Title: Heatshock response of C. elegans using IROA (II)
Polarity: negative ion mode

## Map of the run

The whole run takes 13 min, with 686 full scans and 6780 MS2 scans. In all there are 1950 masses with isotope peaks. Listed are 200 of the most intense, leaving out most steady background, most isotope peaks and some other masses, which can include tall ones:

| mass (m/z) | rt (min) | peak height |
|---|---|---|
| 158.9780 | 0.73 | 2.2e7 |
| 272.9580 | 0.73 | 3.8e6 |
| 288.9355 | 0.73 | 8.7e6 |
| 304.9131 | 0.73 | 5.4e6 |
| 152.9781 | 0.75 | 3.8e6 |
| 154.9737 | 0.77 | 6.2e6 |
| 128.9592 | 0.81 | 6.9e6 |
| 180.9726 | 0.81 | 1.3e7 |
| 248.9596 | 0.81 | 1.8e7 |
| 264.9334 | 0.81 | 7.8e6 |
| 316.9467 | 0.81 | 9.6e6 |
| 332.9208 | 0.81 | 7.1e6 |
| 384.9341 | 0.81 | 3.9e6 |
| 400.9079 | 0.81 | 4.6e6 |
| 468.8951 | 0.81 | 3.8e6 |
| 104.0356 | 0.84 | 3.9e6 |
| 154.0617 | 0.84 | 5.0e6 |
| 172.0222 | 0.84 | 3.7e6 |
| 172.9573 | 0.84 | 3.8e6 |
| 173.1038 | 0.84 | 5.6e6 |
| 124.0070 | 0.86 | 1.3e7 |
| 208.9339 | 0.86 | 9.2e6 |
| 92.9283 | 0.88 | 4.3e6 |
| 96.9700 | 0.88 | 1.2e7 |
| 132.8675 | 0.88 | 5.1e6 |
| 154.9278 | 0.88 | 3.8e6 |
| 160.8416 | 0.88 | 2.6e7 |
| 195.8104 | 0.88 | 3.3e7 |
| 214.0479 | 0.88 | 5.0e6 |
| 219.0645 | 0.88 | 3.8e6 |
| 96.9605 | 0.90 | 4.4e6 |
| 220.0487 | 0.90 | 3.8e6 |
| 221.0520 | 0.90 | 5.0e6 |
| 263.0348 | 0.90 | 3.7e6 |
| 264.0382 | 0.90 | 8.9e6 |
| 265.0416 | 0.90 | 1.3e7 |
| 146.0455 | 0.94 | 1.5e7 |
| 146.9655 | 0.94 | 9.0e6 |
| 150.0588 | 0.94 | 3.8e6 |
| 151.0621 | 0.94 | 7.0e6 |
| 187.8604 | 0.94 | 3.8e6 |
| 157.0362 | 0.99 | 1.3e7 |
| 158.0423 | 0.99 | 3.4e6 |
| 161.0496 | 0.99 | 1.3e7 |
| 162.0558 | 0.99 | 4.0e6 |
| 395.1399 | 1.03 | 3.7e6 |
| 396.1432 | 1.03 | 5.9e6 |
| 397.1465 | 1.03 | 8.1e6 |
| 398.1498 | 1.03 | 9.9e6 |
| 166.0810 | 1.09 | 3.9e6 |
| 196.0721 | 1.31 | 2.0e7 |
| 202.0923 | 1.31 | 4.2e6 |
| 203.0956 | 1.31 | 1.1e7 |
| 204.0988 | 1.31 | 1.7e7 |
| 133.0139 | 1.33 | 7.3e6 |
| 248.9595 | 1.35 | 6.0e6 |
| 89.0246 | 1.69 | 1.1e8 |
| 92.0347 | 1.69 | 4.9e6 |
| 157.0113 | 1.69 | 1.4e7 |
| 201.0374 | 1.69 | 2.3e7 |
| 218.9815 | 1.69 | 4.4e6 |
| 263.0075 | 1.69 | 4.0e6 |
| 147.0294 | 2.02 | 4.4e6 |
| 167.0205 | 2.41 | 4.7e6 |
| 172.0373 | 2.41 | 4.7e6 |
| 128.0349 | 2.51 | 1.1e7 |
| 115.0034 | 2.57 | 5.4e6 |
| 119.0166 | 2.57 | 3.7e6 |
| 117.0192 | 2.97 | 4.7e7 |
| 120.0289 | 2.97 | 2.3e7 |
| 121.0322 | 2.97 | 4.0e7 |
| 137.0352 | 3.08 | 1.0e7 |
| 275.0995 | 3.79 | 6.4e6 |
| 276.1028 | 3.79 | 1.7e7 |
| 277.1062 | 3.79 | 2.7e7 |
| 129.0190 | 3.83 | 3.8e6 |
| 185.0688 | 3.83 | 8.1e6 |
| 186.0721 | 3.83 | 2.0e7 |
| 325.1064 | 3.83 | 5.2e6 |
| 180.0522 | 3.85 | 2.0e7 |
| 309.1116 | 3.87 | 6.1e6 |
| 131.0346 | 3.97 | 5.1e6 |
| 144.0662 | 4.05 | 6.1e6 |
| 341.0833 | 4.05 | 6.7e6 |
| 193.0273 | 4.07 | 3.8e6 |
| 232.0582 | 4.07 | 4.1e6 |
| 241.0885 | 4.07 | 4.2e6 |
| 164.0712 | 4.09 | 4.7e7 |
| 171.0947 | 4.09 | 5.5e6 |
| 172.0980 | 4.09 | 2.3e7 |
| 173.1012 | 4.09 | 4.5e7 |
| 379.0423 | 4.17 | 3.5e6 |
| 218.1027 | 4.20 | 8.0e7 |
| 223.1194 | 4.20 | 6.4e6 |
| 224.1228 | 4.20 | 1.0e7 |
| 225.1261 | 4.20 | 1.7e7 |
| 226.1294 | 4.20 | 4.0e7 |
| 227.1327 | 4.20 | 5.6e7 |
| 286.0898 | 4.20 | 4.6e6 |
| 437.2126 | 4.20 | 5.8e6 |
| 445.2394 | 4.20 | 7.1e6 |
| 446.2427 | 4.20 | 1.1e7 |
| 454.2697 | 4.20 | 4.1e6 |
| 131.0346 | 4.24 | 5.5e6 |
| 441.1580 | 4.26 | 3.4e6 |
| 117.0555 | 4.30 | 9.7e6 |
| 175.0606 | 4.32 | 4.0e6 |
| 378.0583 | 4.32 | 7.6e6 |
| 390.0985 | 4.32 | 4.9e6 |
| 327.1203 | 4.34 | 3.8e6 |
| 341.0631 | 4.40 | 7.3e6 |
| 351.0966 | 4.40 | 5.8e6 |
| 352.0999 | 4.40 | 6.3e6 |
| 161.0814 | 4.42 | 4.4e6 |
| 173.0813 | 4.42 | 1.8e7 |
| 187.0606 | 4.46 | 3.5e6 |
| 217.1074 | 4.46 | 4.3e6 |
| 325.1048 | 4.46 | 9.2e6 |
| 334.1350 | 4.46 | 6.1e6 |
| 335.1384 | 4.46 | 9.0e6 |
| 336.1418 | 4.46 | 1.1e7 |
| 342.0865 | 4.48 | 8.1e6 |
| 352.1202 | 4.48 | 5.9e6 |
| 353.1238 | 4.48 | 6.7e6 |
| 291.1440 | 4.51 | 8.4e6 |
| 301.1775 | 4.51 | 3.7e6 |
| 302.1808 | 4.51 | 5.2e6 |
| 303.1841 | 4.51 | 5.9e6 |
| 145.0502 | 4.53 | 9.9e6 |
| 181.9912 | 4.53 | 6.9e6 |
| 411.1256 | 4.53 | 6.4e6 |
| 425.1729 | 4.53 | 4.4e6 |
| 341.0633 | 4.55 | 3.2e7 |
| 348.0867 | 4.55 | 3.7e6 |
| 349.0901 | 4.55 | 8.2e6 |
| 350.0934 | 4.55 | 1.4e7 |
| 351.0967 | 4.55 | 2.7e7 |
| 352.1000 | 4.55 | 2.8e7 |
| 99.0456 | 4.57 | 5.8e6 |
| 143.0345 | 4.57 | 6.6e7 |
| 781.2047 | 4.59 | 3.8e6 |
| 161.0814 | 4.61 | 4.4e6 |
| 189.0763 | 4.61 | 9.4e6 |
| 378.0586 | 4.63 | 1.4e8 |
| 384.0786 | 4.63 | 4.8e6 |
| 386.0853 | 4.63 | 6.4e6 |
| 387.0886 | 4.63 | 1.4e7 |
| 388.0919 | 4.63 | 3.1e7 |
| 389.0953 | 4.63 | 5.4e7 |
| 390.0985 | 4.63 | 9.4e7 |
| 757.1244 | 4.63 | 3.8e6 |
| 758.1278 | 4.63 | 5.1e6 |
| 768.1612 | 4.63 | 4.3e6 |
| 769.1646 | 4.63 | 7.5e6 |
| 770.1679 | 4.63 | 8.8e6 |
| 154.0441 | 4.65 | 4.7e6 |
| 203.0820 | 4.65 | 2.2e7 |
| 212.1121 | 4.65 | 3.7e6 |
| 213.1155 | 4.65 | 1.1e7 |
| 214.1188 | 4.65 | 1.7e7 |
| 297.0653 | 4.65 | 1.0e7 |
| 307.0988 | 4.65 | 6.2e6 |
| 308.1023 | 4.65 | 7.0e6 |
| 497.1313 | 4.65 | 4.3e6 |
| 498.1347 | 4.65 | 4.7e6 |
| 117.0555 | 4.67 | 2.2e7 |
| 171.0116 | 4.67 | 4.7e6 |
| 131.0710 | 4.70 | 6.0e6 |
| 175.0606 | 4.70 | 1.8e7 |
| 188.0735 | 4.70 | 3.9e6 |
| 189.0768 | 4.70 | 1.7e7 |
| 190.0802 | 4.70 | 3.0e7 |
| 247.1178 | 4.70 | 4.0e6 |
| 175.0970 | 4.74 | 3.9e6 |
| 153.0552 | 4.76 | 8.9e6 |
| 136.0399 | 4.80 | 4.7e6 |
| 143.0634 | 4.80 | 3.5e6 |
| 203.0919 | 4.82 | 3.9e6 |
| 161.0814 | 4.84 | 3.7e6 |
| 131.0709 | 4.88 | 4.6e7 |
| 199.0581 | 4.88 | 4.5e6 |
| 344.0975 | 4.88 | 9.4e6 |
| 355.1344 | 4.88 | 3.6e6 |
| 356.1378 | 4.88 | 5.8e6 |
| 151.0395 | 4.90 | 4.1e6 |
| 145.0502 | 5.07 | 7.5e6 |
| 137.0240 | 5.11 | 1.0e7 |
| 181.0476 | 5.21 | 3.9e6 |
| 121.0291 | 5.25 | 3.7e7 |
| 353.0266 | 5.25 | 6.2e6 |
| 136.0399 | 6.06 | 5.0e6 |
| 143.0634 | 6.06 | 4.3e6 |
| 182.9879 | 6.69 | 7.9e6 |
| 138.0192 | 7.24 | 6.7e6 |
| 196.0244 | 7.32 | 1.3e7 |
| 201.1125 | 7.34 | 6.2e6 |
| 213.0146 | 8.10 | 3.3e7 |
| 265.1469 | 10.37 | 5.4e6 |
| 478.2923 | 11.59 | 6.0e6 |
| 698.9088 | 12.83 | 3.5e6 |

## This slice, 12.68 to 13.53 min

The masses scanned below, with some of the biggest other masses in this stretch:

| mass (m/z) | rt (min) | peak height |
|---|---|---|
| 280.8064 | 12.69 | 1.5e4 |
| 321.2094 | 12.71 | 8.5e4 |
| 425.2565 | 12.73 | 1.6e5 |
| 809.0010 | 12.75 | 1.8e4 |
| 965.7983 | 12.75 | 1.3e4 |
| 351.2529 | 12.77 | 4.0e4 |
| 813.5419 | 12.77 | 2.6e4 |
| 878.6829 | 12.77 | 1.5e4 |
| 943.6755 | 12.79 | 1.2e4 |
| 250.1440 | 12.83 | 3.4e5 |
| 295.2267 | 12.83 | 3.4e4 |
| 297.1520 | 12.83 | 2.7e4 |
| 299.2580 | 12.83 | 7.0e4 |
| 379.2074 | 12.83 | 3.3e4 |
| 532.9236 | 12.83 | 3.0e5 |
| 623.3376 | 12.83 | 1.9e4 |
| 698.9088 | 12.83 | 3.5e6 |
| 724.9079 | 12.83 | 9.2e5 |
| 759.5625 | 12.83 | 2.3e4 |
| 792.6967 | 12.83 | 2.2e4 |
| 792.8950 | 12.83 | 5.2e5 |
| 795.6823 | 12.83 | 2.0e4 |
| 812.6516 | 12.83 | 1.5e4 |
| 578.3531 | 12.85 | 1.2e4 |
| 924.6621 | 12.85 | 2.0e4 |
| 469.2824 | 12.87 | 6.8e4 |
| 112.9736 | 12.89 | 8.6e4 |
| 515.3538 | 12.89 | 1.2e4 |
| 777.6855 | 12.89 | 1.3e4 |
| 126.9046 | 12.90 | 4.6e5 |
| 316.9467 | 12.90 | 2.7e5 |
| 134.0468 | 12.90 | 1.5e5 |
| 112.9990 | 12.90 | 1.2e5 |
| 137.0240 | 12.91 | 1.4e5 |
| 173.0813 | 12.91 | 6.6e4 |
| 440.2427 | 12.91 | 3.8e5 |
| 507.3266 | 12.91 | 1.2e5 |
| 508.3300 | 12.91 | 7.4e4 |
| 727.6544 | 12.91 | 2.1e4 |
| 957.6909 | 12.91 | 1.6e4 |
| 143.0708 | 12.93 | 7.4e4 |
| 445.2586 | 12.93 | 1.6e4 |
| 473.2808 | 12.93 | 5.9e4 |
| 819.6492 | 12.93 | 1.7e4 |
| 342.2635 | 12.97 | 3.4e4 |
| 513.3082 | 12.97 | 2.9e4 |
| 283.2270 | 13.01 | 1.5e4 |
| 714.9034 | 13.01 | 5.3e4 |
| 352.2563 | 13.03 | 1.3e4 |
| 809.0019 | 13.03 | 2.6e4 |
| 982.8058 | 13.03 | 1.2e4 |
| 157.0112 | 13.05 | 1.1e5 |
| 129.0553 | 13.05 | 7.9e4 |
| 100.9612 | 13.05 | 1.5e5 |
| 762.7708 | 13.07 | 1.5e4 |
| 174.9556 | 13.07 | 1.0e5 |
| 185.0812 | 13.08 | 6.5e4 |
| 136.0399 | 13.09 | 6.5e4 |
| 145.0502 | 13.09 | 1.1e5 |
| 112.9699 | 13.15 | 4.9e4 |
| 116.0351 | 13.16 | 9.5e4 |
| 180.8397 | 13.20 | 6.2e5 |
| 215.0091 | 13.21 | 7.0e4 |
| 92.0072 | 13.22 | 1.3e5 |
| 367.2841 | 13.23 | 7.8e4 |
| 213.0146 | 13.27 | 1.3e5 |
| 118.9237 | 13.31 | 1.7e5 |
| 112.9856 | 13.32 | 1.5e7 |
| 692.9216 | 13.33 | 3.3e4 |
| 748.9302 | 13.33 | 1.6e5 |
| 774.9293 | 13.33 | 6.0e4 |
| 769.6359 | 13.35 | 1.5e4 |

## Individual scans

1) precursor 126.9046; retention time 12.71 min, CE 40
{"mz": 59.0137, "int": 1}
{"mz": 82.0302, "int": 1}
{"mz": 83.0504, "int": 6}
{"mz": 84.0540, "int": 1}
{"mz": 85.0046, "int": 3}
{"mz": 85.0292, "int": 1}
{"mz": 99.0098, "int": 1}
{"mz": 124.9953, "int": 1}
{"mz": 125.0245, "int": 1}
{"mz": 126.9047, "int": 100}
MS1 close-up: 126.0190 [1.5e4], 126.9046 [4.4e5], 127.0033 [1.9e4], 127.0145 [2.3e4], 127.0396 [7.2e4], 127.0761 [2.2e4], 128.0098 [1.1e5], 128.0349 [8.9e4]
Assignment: Formula: undetermined. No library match.

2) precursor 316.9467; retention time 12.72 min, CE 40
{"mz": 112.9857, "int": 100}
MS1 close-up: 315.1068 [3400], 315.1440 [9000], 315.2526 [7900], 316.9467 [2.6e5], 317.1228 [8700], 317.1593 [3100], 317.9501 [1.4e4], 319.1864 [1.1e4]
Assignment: Reads as inorganic or metal-containing ion.

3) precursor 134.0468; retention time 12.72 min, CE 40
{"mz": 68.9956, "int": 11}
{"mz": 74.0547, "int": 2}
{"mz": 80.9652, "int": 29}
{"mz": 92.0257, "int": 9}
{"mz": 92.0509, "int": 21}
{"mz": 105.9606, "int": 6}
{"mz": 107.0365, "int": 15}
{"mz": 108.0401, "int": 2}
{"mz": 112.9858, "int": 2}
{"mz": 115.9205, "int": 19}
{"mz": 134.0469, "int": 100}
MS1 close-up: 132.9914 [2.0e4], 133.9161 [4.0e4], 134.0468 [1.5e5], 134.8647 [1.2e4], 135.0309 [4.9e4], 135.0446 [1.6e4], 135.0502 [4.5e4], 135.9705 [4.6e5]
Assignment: Mass differences fit HCN to 107.0365. Formula: undetermined. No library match.

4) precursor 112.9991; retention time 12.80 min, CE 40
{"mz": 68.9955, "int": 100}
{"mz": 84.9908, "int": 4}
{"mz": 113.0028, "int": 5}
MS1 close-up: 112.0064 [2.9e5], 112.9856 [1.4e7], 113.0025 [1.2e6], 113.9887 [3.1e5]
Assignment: Ion formula probably C3HN2O3-. A better scan would help confirm this. Some main peaks are unassigned, so the spectrum may be mixed. The spectrum may be mixed.

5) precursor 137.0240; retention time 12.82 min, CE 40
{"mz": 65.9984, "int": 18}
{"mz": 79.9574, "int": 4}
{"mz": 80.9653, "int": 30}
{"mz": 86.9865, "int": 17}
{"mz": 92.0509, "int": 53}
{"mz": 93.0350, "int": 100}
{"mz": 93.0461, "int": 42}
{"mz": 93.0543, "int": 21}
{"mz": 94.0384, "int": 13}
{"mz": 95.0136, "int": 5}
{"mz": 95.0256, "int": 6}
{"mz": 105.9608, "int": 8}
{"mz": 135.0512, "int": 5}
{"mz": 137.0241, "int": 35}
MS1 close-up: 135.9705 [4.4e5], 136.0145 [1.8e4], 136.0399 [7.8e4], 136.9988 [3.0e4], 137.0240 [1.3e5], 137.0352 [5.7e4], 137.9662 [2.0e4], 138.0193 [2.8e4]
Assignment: Likely formula C7H6O3 ([M-H]-, ion C7H5O3-).

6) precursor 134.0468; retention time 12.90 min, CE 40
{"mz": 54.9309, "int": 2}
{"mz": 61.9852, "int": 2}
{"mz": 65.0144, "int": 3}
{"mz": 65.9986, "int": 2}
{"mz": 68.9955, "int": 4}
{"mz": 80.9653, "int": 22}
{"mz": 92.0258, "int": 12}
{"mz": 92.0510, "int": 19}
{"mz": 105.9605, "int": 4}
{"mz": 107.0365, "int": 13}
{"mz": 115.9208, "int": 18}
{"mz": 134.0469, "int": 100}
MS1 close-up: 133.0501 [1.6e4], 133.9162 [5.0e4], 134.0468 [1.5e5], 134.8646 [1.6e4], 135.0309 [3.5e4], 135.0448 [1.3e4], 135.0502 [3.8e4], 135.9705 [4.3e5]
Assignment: Mass differences fit HCN to 107.0365. Formula: undetermined. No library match.

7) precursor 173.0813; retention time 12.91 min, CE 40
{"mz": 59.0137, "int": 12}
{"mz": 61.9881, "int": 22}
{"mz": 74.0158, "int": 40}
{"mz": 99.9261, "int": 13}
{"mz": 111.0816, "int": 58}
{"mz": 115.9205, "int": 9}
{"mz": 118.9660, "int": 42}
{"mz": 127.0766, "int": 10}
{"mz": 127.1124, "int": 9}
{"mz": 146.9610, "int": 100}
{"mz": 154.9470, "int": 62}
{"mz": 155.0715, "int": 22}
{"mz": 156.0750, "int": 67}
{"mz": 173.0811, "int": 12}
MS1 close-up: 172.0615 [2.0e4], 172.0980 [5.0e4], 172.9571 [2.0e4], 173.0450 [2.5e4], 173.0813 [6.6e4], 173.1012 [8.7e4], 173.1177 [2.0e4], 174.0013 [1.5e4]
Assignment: Ion formula C8H13O4-; adduct and structure open. Some main peaks are unassigned, so the spectrum may be mixed. The spectrum may be mixed.

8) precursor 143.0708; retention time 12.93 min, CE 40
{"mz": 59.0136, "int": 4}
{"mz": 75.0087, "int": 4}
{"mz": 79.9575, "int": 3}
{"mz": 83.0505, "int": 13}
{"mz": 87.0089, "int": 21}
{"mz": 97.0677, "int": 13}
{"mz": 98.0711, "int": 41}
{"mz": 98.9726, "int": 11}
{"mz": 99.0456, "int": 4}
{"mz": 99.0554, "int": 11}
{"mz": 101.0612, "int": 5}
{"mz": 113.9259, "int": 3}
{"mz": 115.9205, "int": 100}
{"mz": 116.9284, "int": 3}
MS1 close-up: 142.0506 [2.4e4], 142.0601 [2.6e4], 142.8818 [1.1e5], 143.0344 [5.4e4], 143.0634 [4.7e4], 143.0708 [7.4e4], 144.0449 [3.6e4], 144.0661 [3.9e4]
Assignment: Ion formula C7H11O3-; adduct and structure open. Some main peaks are unassigned, so the spectrum may be mixed. The spectrum may be mixed.

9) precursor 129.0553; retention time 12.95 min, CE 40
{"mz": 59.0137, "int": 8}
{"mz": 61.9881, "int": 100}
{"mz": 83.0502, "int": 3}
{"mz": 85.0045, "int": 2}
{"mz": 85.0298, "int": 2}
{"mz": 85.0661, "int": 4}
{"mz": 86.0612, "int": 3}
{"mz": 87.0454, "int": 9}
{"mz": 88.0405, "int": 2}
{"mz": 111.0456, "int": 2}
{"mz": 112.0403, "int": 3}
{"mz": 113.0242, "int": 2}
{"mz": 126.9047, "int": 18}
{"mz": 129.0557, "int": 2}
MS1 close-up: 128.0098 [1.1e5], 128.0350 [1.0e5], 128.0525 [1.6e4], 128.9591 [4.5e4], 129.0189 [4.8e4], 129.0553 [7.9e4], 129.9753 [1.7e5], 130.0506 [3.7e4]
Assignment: Ion formula C6H9O3-; adduct and structure open. Some main peaks are unassigned, so the spectrum may be mixed. The spectrum may be mixed.

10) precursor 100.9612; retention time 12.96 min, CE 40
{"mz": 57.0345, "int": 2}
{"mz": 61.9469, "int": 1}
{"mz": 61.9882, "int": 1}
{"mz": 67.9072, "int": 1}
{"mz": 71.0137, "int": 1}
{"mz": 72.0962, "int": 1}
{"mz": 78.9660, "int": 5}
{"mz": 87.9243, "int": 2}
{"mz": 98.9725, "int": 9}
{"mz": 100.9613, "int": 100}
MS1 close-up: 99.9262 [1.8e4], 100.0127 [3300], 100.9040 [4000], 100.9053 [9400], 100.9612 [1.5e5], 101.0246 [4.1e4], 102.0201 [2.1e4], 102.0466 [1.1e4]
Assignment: Reads as inorganic or metal-containing ion. A better scan would help confirm this.

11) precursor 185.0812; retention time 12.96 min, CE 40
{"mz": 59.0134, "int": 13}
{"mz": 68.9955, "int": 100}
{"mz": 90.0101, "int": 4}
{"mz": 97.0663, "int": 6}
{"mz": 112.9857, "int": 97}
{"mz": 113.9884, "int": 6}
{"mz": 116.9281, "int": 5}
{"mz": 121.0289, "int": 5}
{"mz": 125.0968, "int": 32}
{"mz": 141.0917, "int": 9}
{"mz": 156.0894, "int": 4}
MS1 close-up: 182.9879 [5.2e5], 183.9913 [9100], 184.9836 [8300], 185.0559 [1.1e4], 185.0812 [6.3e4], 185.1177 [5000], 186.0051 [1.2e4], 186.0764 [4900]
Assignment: Formula: undetermined. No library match.

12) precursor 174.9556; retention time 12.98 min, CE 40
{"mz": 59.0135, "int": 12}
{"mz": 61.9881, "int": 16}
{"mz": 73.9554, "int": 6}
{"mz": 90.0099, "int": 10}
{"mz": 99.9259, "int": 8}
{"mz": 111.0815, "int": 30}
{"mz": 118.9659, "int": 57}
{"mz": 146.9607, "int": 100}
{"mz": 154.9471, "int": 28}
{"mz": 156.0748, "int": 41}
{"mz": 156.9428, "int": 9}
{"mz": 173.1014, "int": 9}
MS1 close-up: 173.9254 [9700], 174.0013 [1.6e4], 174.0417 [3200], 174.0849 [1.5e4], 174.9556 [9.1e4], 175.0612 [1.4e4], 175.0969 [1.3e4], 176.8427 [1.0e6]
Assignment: Mass differences fit CO to 146.9607. Formula: undetermined. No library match.

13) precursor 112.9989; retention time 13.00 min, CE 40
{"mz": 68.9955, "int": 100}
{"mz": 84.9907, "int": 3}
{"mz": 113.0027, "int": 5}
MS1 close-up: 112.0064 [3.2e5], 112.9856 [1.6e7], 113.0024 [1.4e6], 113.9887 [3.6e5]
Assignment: Likely formula C3H2N2O3 ([M-H]-, ion C3HN2O3-). Some main peaks are unassigned, so the spectrum may be mixed. The spectrum may be mixed.

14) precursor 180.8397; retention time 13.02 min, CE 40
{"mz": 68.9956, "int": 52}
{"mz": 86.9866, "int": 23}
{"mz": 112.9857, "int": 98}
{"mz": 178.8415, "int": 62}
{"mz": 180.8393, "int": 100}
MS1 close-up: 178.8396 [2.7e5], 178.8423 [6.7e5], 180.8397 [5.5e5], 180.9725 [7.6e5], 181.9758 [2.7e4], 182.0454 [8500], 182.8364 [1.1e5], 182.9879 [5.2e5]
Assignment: Reads as inorganic or metal-containing ion. The spectrum may be mixed.

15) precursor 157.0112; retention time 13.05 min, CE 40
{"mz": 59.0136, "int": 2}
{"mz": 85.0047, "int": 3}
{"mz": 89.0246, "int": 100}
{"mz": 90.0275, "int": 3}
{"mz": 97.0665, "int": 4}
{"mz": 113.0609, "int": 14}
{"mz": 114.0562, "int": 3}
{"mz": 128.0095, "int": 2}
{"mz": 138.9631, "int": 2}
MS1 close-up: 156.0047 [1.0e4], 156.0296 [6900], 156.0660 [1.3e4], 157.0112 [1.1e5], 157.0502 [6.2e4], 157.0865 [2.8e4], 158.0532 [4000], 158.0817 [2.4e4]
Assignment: Formula: undetermined. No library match.

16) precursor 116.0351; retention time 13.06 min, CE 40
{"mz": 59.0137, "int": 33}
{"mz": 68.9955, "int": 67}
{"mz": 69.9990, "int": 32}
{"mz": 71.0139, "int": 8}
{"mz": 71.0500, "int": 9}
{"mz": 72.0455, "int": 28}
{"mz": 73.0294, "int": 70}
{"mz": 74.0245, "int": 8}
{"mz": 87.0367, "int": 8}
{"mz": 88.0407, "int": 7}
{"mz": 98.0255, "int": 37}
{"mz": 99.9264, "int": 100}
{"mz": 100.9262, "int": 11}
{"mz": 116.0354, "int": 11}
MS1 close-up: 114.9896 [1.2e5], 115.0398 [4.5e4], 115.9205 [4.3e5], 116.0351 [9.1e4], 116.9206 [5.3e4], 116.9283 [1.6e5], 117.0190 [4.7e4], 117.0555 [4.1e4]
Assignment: Ion formula C4H6NO3-; adduct and structure open. The spectrum may be mixed.

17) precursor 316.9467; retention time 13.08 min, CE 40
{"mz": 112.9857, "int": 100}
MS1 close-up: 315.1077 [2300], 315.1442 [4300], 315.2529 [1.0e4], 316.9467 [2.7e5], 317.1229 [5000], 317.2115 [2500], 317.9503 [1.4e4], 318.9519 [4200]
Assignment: Reads as inorganic or metal-containing ion.

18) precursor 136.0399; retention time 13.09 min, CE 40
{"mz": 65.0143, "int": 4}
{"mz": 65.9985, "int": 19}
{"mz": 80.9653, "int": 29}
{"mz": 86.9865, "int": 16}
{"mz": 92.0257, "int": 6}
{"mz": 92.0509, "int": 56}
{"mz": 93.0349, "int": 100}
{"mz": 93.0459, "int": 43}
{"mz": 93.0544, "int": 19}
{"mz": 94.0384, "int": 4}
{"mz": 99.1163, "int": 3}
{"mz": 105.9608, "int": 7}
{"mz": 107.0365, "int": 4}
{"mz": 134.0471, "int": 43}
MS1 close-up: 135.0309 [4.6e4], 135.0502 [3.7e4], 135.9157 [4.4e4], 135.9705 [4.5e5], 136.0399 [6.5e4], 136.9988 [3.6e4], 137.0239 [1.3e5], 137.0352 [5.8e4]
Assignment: Mass differences fit HNCO to 93.0349, CO2 to 92.0509. Formula: undetermined. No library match. The spectrum may be mixed.

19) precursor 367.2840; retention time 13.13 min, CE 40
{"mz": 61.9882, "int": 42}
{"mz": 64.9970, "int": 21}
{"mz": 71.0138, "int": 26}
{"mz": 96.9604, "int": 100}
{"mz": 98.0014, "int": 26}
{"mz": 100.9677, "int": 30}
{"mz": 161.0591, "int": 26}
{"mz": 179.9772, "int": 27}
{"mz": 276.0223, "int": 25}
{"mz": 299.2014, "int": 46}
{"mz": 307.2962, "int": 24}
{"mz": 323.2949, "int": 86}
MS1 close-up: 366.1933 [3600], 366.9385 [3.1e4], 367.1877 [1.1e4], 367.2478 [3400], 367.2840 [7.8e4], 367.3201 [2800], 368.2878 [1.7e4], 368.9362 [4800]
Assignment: Ion formula probably C22H39O4-. Some main peaks are unassigned, so the spectrum may be mixed.

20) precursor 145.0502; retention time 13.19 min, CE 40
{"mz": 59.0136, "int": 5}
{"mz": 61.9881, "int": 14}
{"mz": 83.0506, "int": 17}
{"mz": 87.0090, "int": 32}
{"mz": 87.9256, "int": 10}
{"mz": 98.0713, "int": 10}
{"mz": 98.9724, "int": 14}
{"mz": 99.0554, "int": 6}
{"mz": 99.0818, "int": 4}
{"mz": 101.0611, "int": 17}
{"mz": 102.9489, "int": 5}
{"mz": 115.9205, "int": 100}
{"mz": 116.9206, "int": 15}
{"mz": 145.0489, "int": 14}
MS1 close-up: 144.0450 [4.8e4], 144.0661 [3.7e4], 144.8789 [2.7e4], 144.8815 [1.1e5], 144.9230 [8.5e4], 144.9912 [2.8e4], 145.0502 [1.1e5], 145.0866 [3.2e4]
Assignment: Ion formula C6H9O4-; adduct and structure open. Some main peaks are unassigned, so the spectrum may be mixed. The spectrum may be mixed.

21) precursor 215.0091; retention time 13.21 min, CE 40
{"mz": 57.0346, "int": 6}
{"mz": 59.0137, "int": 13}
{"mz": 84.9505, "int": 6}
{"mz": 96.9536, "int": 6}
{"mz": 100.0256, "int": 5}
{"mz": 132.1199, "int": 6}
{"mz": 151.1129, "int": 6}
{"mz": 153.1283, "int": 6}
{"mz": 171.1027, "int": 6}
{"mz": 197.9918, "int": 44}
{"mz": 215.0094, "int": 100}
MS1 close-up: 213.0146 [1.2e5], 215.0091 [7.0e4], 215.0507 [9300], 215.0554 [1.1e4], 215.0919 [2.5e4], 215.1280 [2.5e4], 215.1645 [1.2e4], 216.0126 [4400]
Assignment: Formula: undetermined. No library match. The spectrum may be mixed.

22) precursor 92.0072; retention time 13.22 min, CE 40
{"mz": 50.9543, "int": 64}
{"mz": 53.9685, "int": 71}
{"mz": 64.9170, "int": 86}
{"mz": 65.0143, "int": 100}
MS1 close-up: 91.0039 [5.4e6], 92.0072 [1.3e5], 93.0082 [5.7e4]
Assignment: Reads as inorganic or metal-containing ion.

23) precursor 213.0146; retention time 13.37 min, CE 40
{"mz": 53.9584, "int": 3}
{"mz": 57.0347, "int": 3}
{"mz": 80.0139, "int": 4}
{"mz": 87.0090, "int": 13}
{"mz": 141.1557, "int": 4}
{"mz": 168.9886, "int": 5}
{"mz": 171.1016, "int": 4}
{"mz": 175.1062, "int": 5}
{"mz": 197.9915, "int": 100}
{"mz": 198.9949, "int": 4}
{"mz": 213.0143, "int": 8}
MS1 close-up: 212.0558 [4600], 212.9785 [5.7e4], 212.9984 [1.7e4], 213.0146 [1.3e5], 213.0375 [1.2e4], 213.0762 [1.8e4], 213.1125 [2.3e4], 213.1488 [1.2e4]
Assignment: Likely formula C7H6N2O6 ([M-H]-, ion C7H5N2O6-). A better scan would help confirm this. The spectrum may be mixed.
Peak assignments: 87.0090: C3H3O3-; 213.0143: C7H5N2O6- precursor
Possible structures for C7H6N2O6 [M-H]- (probability): 2-Methoxy-4,6-dinitrophenol, COc1cc([N+](=O)[O-])cc([N+](=O)[O-])c1O: 0.09; 3,5-dinitroguaiacol, COc1c(O)cc([N+](=O)[O-])cc1[N+](=O)[O-]: 0.06; 2-methoxy-3,4-dinitrophenol, COc1c(O)ccc([N+](=O)[O-])c1[N+](=O)[O-]: 0.03; none of these: 0.82

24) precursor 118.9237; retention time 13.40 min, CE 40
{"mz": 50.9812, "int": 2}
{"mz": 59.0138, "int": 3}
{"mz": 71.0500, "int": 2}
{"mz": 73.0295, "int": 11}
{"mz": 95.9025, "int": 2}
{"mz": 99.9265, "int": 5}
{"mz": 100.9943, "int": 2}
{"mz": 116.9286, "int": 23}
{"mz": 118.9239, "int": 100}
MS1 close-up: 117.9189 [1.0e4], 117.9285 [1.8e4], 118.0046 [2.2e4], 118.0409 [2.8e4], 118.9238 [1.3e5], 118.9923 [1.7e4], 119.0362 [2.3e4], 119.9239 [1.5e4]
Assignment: Reads as inorganic or metal-containing ion.

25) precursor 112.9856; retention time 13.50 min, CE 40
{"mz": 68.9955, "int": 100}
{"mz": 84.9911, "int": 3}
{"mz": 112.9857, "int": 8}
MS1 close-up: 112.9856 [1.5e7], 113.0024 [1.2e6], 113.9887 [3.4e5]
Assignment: [M-H]- of C2HF3O2, probably Trifluoroacetic acid, O=C(O)C(F)(F)F. Likely class: Carboxylic acids and derivatives. A better scan would help confirm this.
Peak assignments: 68.9955: CF3- loss of CO2; 112.9857: C2F3O2- precursor
Possible structures for C2HF3O2 [M-H]- (probability): Trifluoroacetic acid, O=C(O)C(F)(F)F: 0.77; none of these: 0.23

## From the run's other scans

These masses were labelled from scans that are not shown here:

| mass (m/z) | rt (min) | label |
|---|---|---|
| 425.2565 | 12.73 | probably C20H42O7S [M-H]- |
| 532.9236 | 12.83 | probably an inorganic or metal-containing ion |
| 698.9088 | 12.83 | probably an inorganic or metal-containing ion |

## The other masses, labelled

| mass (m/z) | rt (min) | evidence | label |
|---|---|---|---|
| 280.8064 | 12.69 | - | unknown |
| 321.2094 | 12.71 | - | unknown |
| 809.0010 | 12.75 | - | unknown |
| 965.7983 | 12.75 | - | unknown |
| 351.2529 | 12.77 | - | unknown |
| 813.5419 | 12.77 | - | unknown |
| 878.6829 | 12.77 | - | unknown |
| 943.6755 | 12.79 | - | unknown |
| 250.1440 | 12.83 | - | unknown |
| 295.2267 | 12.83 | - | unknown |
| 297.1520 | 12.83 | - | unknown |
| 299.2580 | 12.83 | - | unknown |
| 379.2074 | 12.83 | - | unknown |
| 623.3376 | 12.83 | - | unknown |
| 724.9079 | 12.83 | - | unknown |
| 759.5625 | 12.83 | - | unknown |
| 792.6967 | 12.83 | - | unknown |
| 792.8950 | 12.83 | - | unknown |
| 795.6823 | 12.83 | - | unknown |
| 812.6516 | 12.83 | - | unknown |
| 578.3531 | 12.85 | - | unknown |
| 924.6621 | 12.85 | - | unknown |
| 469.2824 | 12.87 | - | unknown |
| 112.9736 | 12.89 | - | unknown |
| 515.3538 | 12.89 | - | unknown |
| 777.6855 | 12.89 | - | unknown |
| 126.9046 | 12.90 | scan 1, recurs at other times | unknown (perhaps background, or a peak's tail) |
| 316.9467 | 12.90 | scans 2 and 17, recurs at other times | probably an inorganic or metal-containing ion (perhaps background, or a peak's tail) |
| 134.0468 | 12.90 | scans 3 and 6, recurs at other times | unknown (perhaps background, or a peak's tail) |
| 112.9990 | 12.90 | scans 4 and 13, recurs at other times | probably C3H2N2O3 [M-H]- (the spectrum may be mixed) (perhaps background, or a peak's tail) |
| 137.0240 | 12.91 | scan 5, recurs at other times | probably C7H6O3 [M-H]- (perhaps background, or a peak's tail) |
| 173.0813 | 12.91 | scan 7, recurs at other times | probably C8H13O4- (the spectrum may be mixed) (perhaps background, or a peak's tail) |
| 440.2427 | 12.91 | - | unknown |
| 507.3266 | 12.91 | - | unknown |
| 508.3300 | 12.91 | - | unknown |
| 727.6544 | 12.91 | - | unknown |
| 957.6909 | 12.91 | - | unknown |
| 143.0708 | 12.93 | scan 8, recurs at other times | probably C7H11O3- (the spectrum may be mixed) (perhaps background, or a peak's tail) |
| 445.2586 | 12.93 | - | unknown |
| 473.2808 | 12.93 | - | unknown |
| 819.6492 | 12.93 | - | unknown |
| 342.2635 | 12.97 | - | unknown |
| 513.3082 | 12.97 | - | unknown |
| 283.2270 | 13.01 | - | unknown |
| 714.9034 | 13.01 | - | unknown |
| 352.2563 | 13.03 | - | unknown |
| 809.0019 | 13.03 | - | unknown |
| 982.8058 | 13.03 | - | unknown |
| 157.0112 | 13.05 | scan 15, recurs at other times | unknown (perhaps background, or a peak's tail) |
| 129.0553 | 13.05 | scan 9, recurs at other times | probably C6H9O3- (the spectrum may be mixed) (perhaps background, or a peak's tail) |
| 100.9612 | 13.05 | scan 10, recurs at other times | probably an inorganic or metal-containing ion (perhaps background, or a peak's tail) |
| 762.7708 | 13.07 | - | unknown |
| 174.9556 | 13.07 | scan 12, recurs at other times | unknown (perhaps background, or a peak's tail) |
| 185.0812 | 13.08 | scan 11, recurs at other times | unknown (perhaps background, or a peak's tail) |
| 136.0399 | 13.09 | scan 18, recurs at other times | unknown (perhaps background, or a peak's tail) |
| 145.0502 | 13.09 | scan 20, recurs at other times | probably C6H9O4- (the spectrum may be mixed) (perhaps background, or a peak's tail) |
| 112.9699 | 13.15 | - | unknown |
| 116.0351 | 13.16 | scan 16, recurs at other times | probably C4H6NO3- (the spectrum may be mixed) (perhaps background, or a peak's tail) |
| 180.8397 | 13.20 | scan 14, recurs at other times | probably an inorganic or metal-containing ion (perhaps background, or a peak's tail) |
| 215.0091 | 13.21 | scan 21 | unknown |
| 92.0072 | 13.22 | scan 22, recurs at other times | probably an inorganic or metal-containing ion (perhaps background, or a peak's tail) |
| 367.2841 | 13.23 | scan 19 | tentatively C22H39O4- (the spectrum may be mixed) |
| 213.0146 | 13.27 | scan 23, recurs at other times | probably C7H6N2O6 [M-H]- (the spectrum may be mixed) (perhaps background, or a peak's tail) |
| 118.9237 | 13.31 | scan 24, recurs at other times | probably an inorganic or metal-containing ion (perhaps background, or a peak's tail) |
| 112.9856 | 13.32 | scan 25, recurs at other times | likely Trifluoroacetic acid, C2HF3O2 [M-H]-, usually a lab contaminant (perhaps background, or a peak's tail) |
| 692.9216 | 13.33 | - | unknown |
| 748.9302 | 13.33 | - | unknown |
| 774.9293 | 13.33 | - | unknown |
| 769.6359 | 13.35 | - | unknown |